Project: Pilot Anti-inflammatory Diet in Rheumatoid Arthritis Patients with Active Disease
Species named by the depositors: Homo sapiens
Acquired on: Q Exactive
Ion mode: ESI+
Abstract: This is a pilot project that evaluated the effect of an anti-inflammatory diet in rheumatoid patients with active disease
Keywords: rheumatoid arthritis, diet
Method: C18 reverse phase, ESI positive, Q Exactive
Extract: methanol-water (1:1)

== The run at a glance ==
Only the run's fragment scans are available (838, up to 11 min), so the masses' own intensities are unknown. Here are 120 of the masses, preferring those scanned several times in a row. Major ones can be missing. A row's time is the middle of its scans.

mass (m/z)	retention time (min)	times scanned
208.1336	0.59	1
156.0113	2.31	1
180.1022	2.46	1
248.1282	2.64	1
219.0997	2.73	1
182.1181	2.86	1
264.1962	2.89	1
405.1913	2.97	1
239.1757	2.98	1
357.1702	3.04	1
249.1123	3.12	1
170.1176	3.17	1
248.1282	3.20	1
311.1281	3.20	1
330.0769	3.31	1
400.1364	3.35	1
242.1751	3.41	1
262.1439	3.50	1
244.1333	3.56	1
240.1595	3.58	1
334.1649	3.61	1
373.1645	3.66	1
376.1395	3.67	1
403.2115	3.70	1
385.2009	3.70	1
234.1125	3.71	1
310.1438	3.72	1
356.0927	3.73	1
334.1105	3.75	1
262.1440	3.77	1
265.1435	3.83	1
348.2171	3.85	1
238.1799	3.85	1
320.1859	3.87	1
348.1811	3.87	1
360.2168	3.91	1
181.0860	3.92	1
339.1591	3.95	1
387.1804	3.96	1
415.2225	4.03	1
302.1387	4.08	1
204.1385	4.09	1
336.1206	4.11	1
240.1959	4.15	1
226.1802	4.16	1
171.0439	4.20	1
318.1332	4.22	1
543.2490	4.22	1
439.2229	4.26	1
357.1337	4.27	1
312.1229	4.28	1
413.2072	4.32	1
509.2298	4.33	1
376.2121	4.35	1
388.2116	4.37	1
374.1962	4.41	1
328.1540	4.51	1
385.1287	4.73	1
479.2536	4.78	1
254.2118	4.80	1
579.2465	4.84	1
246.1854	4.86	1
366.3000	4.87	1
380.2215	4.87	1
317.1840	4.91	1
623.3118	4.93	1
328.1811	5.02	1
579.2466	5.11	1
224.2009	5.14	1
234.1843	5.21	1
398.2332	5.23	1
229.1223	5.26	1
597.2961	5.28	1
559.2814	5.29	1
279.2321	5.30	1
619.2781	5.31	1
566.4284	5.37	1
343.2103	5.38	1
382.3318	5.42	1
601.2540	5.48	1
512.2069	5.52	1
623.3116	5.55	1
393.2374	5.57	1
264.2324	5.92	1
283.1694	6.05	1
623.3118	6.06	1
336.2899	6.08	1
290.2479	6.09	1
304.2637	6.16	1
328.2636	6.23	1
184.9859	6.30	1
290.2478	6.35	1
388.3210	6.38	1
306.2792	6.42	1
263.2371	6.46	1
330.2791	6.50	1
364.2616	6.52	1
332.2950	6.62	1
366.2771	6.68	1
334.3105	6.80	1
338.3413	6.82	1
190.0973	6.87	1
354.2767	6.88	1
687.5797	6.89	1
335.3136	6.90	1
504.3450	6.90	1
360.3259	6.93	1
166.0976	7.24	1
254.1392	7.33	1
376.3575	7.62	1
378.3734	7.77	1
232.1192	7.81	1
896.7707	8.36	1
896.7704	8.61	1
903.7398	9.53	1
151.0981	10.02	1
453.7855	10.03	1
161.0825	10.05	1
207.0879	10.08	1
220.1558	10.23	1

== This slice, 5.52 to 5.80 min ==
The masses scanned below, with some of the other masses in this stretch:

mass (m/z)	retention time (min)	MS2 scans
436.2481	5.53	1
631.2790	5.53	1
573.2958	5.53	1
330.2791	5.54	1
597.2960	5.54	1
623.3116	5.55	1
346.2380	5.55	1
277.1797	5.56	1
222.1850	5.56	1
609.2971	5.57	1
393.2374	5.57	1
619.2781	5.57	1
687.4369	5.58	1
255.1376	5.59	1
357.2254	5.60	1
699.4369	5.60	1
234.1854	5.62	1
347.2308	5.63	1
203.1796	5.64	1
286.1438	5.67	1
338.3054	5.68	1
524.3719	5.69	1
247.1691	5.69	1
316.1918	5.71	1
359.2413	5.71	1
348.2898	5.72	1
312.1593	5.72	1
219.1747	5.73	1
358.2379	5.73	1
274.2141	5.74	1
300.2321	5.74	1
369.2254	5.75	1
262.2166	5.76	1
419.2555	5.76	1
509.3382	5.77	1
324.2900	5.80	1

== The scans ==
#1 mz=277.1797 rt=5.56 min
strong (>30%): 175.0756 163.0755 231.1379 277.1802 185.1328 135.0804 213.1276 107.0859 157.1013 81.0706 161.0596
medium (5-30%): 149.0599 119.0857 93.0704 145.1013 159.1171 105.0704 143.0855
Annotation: Composition C17H25O3+; not identified further. Confidence 1.00.
Assigned peaks:
  277.1802 C17H25O3+ (precursor)
  231.1379 C15H19O2+ (loss of C2H6O)
  213.1276 C15H17O+
  185.1328 C14H17+ (loss of C3H8O3)
  175.0756 C11H11O2+ (loss of C6H14O)
  163.0755 C10H11O2+ (loss of C7H14O)
  161.0596 C10H9O2+ (loss of C7H16O)
  159.1171 C12H15+ (loss of C5H10O3)
  157.1013 C12H13+ (loss of C5H12O3)
  149.0599 C9H9O2+ (loss of C8H16O)
  145.1013 C11H13+ (loss of C6H12O3)
  143.0855 C11H11+ (loss of C6H14O3)
  135.0804 C9H11O+ (loss of C8H14O2)
  119.0857 C9H11+ (loss of C8H14O3)
  107.0859 C8H11+ (loss of C9H14O3)
  105.0704 C8H9+ (loss of C9H16O3)
  93.0704 C7H9+ (loss of C10H16O3)
  81.0706 C6H9+ (loss of C11H16O3)

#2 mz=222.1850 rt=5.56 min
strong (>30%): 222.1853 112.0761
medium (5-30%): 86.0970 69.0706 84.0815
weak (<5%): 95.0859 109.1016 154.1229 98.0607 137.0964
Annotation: Likely formula C14H23NO ([M+H]+, ion C14H24NO+). Confidence 0.89. Class: Piperidines.
Assigned peaks:
  222.1853 C14H24NO+ (precursor)
  112.0761 C6H10NO+ (loss of C8H14)
  95.0859 C7H11+ (loss of C7H13NO)
  86.0970 C5H12N+ (loss of C9H12O)
  84.0815 C5H10N+ (loss of C9H14O)
  69.0706 C5H9+ (loss of C9H15NO)

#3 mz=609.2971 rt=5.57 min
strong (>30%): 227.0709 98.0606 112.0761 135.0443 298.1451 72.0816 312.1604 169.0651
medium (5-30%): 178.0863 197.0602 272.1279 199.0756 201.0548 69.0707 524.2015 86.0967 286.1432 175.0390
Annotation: Tentative composition C37H41N2O6+. Another ion of the same compound would help confirm this. Confidence 0.80.
Assigned peaks:
  312.1604 C19H22NO3+
  298.1451 C18H20NO3+
  272.1279 C16H18NO3+
  227.0709 C14H11O3+
  201.0548 C12H9O3+
  199.0756 C13H11O2+
  197.0602 C13H9O2+
  178.0863 C10H12NO2+
  175.0390 C10H7O3+
  169.0651 C12H9O+
  135.0443 C8H7O2+
  112.0761 C6H10NO+
  98.0606 C5H8NO+
  86.0967 C5H12N+
  72.0816 C4H10N+
  69.0707 C5H9+

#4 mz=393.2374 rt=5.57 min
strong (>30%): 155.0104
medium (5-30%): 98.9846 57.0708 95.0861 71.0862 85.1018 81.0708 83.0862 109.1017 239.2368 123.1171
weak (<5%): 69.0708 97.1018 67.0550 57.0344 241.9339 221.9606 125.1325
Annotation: Fragments with one fitting formula: 123.1171 C9H15+, 109.1017 C8H13+, 95.0861 C7H11+, 85.1018 C6H13+, 83.0862 C6H11+, 71.0862 C5H11+.

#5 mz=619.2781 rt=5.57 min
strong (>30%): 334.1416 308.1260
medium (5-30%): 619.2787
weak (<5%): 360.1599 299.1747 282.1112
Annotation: Likely formula C36H40N2O6 ([M+Na]+, ion C36H40N2NaO6+). Another ion of the same compound would help confirm this. Confidence 0.91.
Assigned peaks:
  619.2787 C36H40N2NaO6+ (precursor)
  360.1599 C23H22NO3+
  334.1416 C19H21NNaO3+
  308.1260 C17H19NNaO3+
  299.1747 C16H24N2NaO2+

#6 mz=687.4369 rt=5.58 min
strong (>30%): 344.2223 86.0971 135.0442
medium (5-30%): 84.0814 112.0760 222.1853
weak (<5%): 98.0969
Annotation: Likely formula C21H29NO3 ([2M+H]+, ion C42H59N2O6+). Another ion of the same compound would help confirm this. Confidence 0.78.
Assigned peaks:
  344.2223 C21H30NO3+
  222.1853 C14H24NO+
  135.0442 C8H7O2+
  112.0760 C6H10NO+
  98.0969 C6H12N+
  86.0971 C5H12N+
  84.0814 C5H10N+

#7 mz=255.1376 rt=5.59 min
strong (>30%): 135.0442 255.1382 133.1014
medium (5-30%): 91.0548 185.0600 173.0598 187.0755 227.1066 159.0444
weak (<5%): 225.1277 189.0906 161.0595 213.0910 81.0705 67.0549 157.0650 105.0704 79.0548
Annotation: Composition C17H19O2+; not identified further. Confidence 0.97.
Assigned peaks:
  255.1382 C17H19O2+ (precursor)
  227.1066 C15H15O2+ (loss of C2H4)
  225.1277 C16H17O+ (loss of CH2O)
  189.0906 C12H13O2+ (loss of C5H6)
  187.0755 C12H11O2+ (loss of C5H8)
  185.0600 C12H9O2+ (loss of C5H10)
  173.0598 C11H9O2+ (loss of C6H10)
  161.0595 C10H9O2+ (loss of C7H10)
  159.0444 C10H7O2+ (loss of C7H12)
  135.0442 C8H7O2+ (loss of C9H12)
  133.1014 C10H13+ (loss of C7H6O2)
  91.0548 C7H7+ (loss of C10H12O2)

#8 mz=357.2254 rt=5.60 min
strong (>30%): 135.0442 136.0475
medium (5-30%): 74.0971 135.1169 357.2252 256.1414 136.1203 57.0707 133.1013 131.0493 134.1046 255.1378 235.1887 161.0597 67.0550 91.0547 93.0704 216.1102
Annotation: Fragments with one fitting formula: 135.1169 C10H15+, 133.1013 C10H13+, 93.0704 C7H9+, 91.0547 C7H7+, 74.0971 C4H12N+.

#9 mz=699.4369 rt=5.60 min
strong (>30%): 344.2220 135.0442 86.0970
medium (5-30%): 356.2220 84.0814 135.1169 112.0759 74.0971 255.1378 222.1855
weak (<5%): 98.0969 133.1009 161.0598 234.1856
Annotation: Tentative formulas, best first: C43H59N2O6+, score 0.18. Fragments with one fitting formula: 135.1169 C10H15+, 112.0759 C6H10NO+, 86.0970 C5H12N+, 84.0814 C5H10N+, 74.0971 C4H12N+.

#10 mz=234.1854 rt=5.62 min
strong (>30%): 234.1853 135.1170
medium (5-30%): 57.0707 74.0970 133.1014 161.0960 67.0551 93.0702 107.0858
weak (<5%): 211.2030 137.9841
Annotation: Composition C15H24NO+; not identified further. Confidence 0.98.
Assigned peaks:
  234.1853 C15H24NO+ (precursor)
  161.0960 C11H13O+ (loss of C4H11N)
  135.1170 C10H15+ (loss of C5H9NO)
  133.1014 C10H13+ (loss of C5H11NO)
  107.0858 C8H11+ (loss of C7H13NO)
  93.0702 C7H9+ (loss of C8H15NO)
  74.0970 C4H12N+ (loss of C11H12O)
  67.0551 C5H7+ (loss of C10H17NO)
  57.0707 C4H9+ (loss of C11H15NO)

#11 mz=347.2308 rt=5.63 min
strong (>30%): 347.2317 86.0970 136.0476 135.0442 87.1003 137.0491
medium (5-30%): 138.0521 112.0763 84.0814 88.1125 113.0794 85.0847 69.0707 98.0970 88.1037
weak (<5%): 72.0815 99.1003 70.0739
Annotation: Fragments with one fitting formula: 112.0763 C6H10NO+, 98.0970 C6H12N+, 88.1125 C5H14N+, 86.0970 C5H12N+, 84.0814 C5H10N+, 72.0815 C4H10N+.

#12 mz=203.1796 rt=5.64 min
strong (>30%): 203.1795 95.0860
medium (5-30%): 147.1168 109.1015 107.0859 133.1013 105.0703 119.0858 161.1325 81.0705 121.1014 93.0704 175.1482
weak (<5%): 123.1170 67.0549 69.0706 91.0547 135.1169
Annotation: Composition C15H23+; not identified further. Confidence 1.00.
Assigned peaks:
  203.1795 C15H23+ (precursor)
  175.1482 C13H19+ (loss of C2H4)
  161.1325 C12H17+ (loss of C3H6)
  147.1168 C11H15+ (loss of C4H8)
  135.1169 C10H15+ (loss of C5H8)
  133.1013 C10H13+ (loss of C5H10)
  123.1170 C9H15+ (loss of C6H8)
  121.1014 C9H13+ (loss of C6H10)
  119.0858 C9H11+ (loss of C6H12)
  109.1015 C8H13+ (loss of C7H10)
  107.0859 C8H11+ (loss of C7H12)
  105.0703 C8H9+ (loss of C7H14)
  95.0860 C7H11+ (loss of C8H12)
  93.0704 C7H9+ (loss of C8H14)
  91.0547 C7H7+ (loss of C8H16)
  81.0705 C6H9+ (loss of C9H14)
  69.0706 C5H9+ (loss of C10H14)
  67.0549 C5H7+ (loss of C10H16)

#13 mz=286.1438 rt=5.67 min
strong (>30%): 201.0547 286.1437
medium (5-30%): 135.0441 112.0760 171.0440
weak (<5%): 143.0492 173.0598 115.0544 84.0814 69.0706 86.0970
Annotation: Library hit: Piperine; C17H19NO3; [M+H]+; O=C(C=CC=Cc1ccc2c(c1)OCO2)N1CCCCC1. (Alkaloids and derivatives).
Assigned peaks:
  286.1437 C17H20NO3+ (precursor)
  201.0547 C12H9O3+ from *C(=O)C=CC=Cc1ccc2c(c1)OCO2
  173.0598 C11H9O2+ from *C=CC=Cc1ccc2c(c1)OCO2
  171.0440 C11H7O2+ (loss of C6H13NO)
  143.0492 C10H7O+ (loss of C7H13NO2)
  135.0441 C8H7O2+ (loss of C9H13NO)
  115.0544 C9H7+ (loss of C8H13NO3)
  112.0760 C6H10NO+ from *C(=O)N1CCCCC1
  86.0970 C5H12N+ from *N1CCCCC1
  84.0814 C5H10N+ tetrahydropyridinium (piperidine type)
  69.0706 C5H9+

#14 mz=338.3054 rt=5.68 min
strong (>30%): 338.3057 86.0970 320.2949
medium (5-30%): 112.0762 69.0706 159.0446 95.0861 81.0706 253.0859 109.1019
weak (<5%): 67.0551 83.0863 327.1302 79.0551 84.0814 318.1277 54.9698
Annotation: Tentatively the lipid FA 16:1;O amide of piperidine (C21H39NO2, [M+H]+). Confidence 0.54.
Assigned peaks:
  338.3057 C21H40NO2+ (precursor)
  320.2949 C21H38NO+ (loss of H2O)
  112.0762 C6H10NO+
  109.1019 C8H13+
  95.0861 C7H11+
  86.0970 C5H12N+
  83.0863 C6H11+
  81.0706 C6H9+
  69.0706 C5H9+
  67.0551 C5H7+

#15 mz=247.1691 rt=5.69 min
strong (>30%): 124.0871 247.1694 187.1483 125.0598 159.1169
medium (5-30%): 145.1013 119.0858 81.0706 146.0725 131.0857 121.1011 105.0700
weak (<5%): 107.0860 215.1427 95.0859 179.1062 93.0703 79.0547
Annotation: Tentative composition C16H23O2+. Confidence 0.83.
Assigned peaks:
  247.1694 C16H23O2+ (precursor)
  215.1427 C15H19O+ (loss of CH4O)
  187.1483 C14H19+ (loss of C2H4O2)
  179.1062 C11H15O2+ (loss of C5H8)
  159.1169 C12H15+ (loss of C4H8O2)
  145.1013 C11H13+ (loss of C5H10O2)
  131.0857 C10H11+ (loss of C6H12O2)
  125.0598 C7H9O2+ (loss of C9H14)
  121.1011 C9H13+ (loss of C7H10O2)
  119.0858 C9H11+ (loss of C7H12O2)
  107.0860 C8H11+ (loss of C8H12O2)
  105.0700 C8H9+ (loss of C8H14O2)
  95.0859 C7H11+ (loss of C9H12O2)
  93.0703 C7H9+ (loss of C9H14O2)
  81.0706 C6H9+ (loss of C10H14O2)

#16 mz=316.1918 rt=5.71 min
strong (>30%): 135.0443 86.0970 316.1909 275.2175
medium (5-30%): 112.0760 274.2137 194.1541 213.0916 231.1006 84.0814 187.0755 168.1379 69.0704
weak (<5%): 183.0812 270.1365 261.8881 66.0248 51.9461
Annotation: Likely piperettine, O=C(CCCCC=Cc1ccc2c(c1)OCO2)N1CCCCC1 (C19H25NO3, [M+H]+). Confidence 0.77. Class: Benzodioxoles.
Ranked candidates for C19H25NO3 [M+H]+:
  piperettine, O=C(CCCCC=Cc1ccc2c(c1)OCO2)N1CCCCC1 (77%)
  none of these (23%)
Assigned peaks:
  316.1909 C19H26NO3+ (precursor)
  213.0916 C14H13O2+ (loss of C5H13NO)
  194.1541 C12H20NO+ from *C=CCCCCC(=O)N1CCCCC1
  187.0755 C12H11O2+ (loss of C7H15NO)
  183.0812 C13H11O+ (loss of C6H15NO2)
  168.1379 C10H18NO+ from *CCCCC(=O)N1CCCCC1
  135.0443 C8H7O2+ (loss of C11H19NO)
  112.0760 C6H10NO+ from *C(=O)N1CCCCC1
  86.0970 C5H12N+ from *N1CCCCC1
  84.0814 C5H10N+ tetrahydropyridinium (piperidine type)
  69.0704 C5H9+

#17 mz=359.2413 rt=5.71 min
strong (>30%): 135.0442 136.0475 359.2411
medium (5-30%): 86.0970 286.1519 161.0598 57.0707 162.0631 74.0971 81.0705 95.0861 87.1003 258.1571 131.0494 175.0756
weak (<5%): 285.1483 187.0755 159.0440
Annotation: Tentatively CC(C)CNC(=O)C=CCCCCCCC=Cc1ccc2c(c1)OCO2 or a related isomer (C22H31NO3, [M+H]+). Confidence 0.51. Class: Benzodioxoles. What was isolated is the M+1 isotope of that ion.

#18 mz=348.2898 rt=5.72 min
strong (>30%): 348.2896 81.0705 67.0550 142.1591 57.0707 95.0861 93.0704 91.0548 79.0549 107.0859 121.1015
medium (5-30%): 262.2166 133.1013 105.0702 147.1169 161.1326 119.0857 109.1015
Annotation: Composition C22H38NO2+; not identified further. Confidence 0.92.
Assigned peaks:
  348.2896 C22H38NO2+ (precursor)
  262.2166 C17H28NO+ (loss of C5H10O)
  161.1326 C12H17+ (loss of C10H21NO2)
  147.1169 C11H15+
  142.1591 C9H20N+
  133.1013 C10H13+
  121.1015 C9H13+
  119.0857 C9H11+
  109.1015 C8H13+
  107.0859 C8H11+
  105.0702 C8H9+
  95.0861 C7H11+
  93.0704 C7H9+
  91.0548 C7H7+
  81.0705 C6H9+
  79.0549 C6H7+
  67.0550 C5H7+
  57.0707 C4H9+

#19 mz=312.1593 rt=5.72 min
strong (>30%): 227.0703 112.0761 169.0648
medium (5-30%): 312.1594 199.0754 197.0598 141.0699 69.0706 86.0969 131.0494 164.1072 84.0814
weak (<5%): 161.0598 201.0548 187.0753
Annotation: Likely Piperettine, O=C(C=CC=CC=Cc1ccc2c(c1)OCO2)N1CCCCC1 (C19H21NO3, [M+H]+). Confidence 0.72. Class: Benzodioxoles.
Ranked candidates for C19H21NO3 [M+H]+:
  Piperettine, O=C(C=CC=CC=Cc1ccc2c(c1)OCO2)N1CCCCC1 (72%)
  none of these (28%)
Assigned peaks:
  312.1594 C19H22NO3+ (precursor)
  227.0703 C14H11O3+ from *C(=O)C=CC=CC=Cc1ccc2c(c1)OCO2
  199.0754 C13H11O2+ from *C=CC=CC=Cc1ccc2c(c1)OCO2
  197.0598 C13H9O2+ (loss of C6H13NO)
  169.0648 C12H9O+ (loss of C7H13NO2)
  164.1072 C10H14NO+ from *C=CC=CC(=O)N1CCCCC1
  161.0598 C10H9O2+ (loss of C9H13NO)
  141.0699 C11H9+ (loss of C8H13NO3)
  131.0494 C9H7O+ (loss of C10H15NO2)
  112.0761 C6H10NO+ from *C(=O)N1CCCCC1
  86.0969 C5H12N+ from *N1CCCCC1
  84.0814 C5H10N+ tetrahydropyridinium (piperidine type)
  69.0706 C5H9+

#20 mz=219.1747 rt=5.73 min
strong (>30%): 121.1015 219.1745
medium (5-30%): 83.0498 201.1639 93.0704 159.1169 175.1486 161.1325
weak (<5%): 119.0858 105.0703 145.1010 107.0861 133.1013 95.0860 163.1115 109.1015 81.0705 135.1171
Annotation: Composition C15H23O+; not identified further. Confidence 1.00. Class: Prenol lipids.
Assigned peaks:
  219.1745 C15H23O+ (precursor)
  201.1639 C15H21+ (loss of H2O)
  175.1486 C13H19+ (loss of C2H4O)
  161.1325 C12H17+ (loss of C3H6O)
  159.1169 C12H15+ (loss of C3H8O)
  145.1010 C11H13+ (loss of C4H10O)
  121.1015 C9H13+ (loss of C6H10O)
  119.0858 C9H11+ (loss of C6H12O)
  107.0861 C8H11+ (loss of C7H12O)
  105.0703 C8H9+ (loss of C7H14O)
  93.0704 C7H9+ (loss of C8H14O)
  83.0498 C5H7O+ (loss of C10H16)

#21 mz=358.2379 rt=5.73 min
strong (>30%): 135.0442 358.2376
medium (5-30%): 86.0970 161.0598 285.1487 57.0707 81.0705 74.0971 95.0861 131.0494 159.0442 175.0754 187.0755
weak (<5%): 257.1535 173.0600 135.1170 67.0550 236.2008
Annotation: Level 3: related to the [M+H]+ ion of guineensine, CC(C)CNC(=O)C=CC=CCCCCCCC=Cc1ccc2c(c1)OCO2, with -C2H2 (-26.0157 Da). Ion C22H32NO3+, neutral C22H31NO3. Suggests C2H2 fewer. The formula is firmer than the structure.
Assigned peaks:
  358.2376 C22H32NO3+ (precursor)
  285.1487 C18H21O3+ (loss of C4H11N)
  257.1535 C17H21O2+ (loss of C5H11NO)
  187.0755 C12H11O2+ (loss of C10H21NO)
  175.0754 C11H11O2+ (loss of C11H21NO)
  173.0600 C11H9O2+ (loss of C11H23NO)
  161.0598 C10H9O2+ (loss of C12H23NO)
  159.0442 C10H7O2+ (loss of C12H25NO)
  135.0442 C8H7O2+
  131.0494 C9H7O+
  95.0861 C7H11+
  86.0970 C5H12N+
  81.0705 C6H9+
  74.0971 C4H12N+
  67.0550 C5H7+
  57.0707 C4H9+

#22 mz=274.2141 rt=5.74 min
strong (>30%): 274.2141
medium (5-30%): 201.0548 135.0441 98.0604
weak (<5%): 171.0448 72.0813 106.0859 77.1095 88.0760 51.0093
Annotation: Fragments with one fitting formula: 106.0859 C4H12NO2+, 98.0604 C5H8NO+, 88.0760 C4H10NO+, 72.0813 C4H10N+.

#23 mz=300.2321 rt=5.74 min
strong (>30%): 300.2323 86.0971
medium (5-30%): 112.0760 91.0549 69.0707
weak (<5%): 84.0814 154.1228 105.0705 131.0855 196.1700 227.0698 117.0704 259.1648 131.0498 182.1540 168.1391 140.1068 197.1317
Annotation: [M+H]+ of C20H29NO; best candidate, uncertain: 9-phenyl-1-piperidin-1-ylnon-8-en-1-one, O=C(CCCCCCC=Cc1ccccc1)N1CCCCC1. Confidence 0.62.
Ranked candidates for C20H29NO [M+H]+:
  9-phenyl-1-piperidin-1-ylnon-8-en-1-one, O=C(CCCCCCC=Cc1ccccc1)N1CCCCC1 (62%)
  none of these (38%)
Assigned peaks:
  300.2323 C20H30NO+ (precursor)
  196.1700 C12H22NO+ (loss of C8H8)
  154.1228 C9H16NO+ (loss of C11H14)
  131.0855 C10H11+ (loss of C10H19NO)
  112.0760 C6H10NO+ (loss of C14H20)
  105.0705 C8H9+ (loss of C12H21NO)
  91.0549 C7H7+
  86.0971 C5H12N+
  84.0814 C5H10N+
  69.0707 C5H9+

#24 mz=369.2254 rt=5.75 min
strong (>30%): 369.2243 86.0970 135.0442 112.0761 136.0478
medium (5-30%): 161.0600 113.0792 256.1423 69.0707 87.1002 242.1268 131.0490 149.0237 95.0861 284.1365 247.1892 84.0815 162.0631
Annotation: Fragments with one fitting formula: 112.0761 C6H10NO+, 95.0861 C7H11+, 86.0970 C5H12N+, 84.0815 C5H10N+.

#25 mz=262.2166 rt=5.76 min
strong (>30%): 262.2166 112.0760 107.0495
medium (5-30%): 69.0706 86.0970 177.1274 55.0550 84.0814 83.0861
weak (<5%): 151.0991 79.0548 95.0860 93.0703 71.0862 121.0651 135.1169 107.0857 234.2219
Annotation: Composition C17H28NO+; not identified further. Confidence 0.98. Class: Piperidines.
Assigned peaks:
  262.2166 C17H28NO+ (precursor)
  177.1274 C12H17O+ (loss of C5H11N)
  151.0991 C9H13NO+•
  112.0760 C6H10NO+ (loss of C11H18)
  107.0495 C7H7O+ (loss of C10H21N)
  95.0860 C7H11+ (loss of C10H17NO)
  86.0970 C5H12N+ (loss of C12H16O)
  84.0814 C5H10N+ (loss of C12H18O)
  83.0861 C6H11+ (loss of C11H17NO)
  79.0548 C6H7+ (loss of C11H21NO)
  69.0706 C5H9+ (loss of C12H19NO)
  55.0550 C4H7+

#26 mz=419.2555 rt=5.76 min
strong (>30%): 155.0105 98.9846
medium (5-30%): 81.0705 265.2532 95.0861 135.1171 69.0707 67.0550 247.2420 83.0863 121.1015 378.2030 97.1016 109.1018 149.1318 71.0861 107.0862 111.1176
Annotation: Tentatively CPA(18:1(9Z)/0:0), CCCCCCCCC=CCCCCCCCC(=O)OCC1COP(=O)(O)O1 or a related isomer (C21H39O6P, [M+H]+). Confidence 0.50. Class: Glycerophospholipids.
Assigned peaks:
  265.2532 C18H33O+ (loss of C3H7O5P)
  247.2420 C18H31+ (loss of C3H9O6P)
  155.0105 C3H8O5P+
  149.1318 C11H17+
  135.1171 C10H15+
  121.1015 C9H13+
  111.1176 C8H15+
  109.1018 C8H13+
  107.0862 C8H11+
  98.9846 H4O4P+
  97.1016 C7H13+
  95.0861 C7H11+
  83.0863 C6H11+
  81.0705 C6H9+
  71.0861 C5H11+
  69.0707 C5H9+
  67.0550 C5H7+

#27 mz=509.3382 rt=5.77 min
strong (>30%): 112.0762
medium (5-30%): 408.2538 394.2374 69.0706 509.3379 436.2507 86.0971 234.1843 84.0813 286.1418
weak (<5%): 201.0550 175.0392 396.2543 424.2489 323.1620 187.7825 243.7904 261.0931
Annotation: Tentative composition C31H45N2O4+. Confidence 0.83.
Assigned peaks:
  509.3379 C31H45N2O4+ (precursor)
  424.2489 C26H34NO4+ (loss of C5H11N)
  408.2538 C26H34NO3+ (loss of C5H11NO)
  396.2543 C25H34NO3+ (loss of C6H11NO)
  394.2374 C25H32NO3+ (loss of C6H13NO)
  201.0550 C12H9O3+
  175.0392 C10H7O3+
  112.0762 C6H10NO+
  86.0971 C5H12N+
  84.0813 C5H10N+
  69.0706 C5H9+

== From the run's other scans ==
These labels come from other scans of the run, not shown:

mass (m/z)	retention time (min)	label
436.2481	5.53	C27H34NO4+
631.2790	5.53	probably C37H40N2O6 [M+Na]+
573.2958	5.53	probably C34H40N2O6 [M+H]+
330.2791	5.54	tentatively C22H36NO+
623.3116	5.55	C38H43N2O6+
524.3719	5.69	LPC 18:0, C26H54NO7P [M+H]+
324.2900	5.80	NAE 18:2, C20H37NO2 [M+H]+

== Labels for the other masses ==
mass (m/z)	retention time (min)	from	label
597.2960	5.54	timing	probably [M+H]+ of the molecule that gives 619.2781 (C36H40N2O6)
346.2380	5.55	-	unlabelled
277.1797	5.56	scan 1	C17H25O3+
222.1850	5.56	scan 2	probably C14H23NO [M+H]+
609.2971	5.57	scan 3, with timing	probably [M+H]+ of the molecule that gives 631.2790 (C37H40N2O6)
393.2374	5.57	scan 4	unlabelled
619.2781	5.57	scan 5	probably C36H40N2O6 [M+Na]+
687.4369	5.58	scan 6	probably C21H29NO3 [2M+H]+
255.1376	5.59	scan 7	C17H19O2+
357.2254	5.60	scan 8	unlabelled
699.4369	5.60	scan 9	unlabelled
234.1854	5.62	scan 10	C15H24NO+
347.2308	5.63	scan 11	unlabelled
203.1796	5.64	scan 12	C15H23+
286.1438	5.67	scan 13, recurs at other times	putatively Piperine, C17H19NO3 [M+H]+ (perhaps background, or a peak's tail)
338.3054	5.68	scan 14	tentatively FA 16:1;O amide of piperidine, C21H39NO2 [M+H]+
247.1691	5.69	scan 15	tentatively C16H23O2+
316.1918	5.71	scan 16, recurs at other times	likely piperettine, C19H25NO3 [M+H]+ (perhaps background, or a peak's tail)
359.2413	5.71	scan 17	perhaps an isotope peak of C22H32NO3+
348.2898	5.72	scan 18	C22H38NO2+
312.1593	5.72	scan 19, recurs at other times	likely Piperettine, C19H21NO3 [M+H]+ (perhaps background, or a peak's tail)
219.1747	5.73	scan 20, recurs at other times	C15H23O+ (perhaps background, or a peak's tail)
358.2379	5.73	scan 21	probably C22H31NO3 [M+H]+
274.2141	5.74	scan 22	unlabelled
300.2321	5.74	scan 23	tentatively 9-phenyl-1-piperidin-1-ylnon-8-en-1-one, C20H29NO [M+H]+
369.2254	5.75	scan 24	unlabelled
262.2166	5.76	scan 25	C17H28NO+
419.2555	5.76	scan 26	tentatively CPA(18:1(9Z)/0:0) or an isomer, C21H39O6P [M+H]+
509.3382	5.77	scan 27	tentatively C31H45N2O4+

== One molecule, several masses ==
- At 5.53 min, 2 masses probably come from one molecule, C37H40N2O6: 631.2790 [M+Na]+ and 609.2971 [M+H]+.
- At 5.57 min, 2 masses probably come from one molecule, C36H40N2O6: 619.2781 [M+Na]+ and 597.2960 [M+H]+.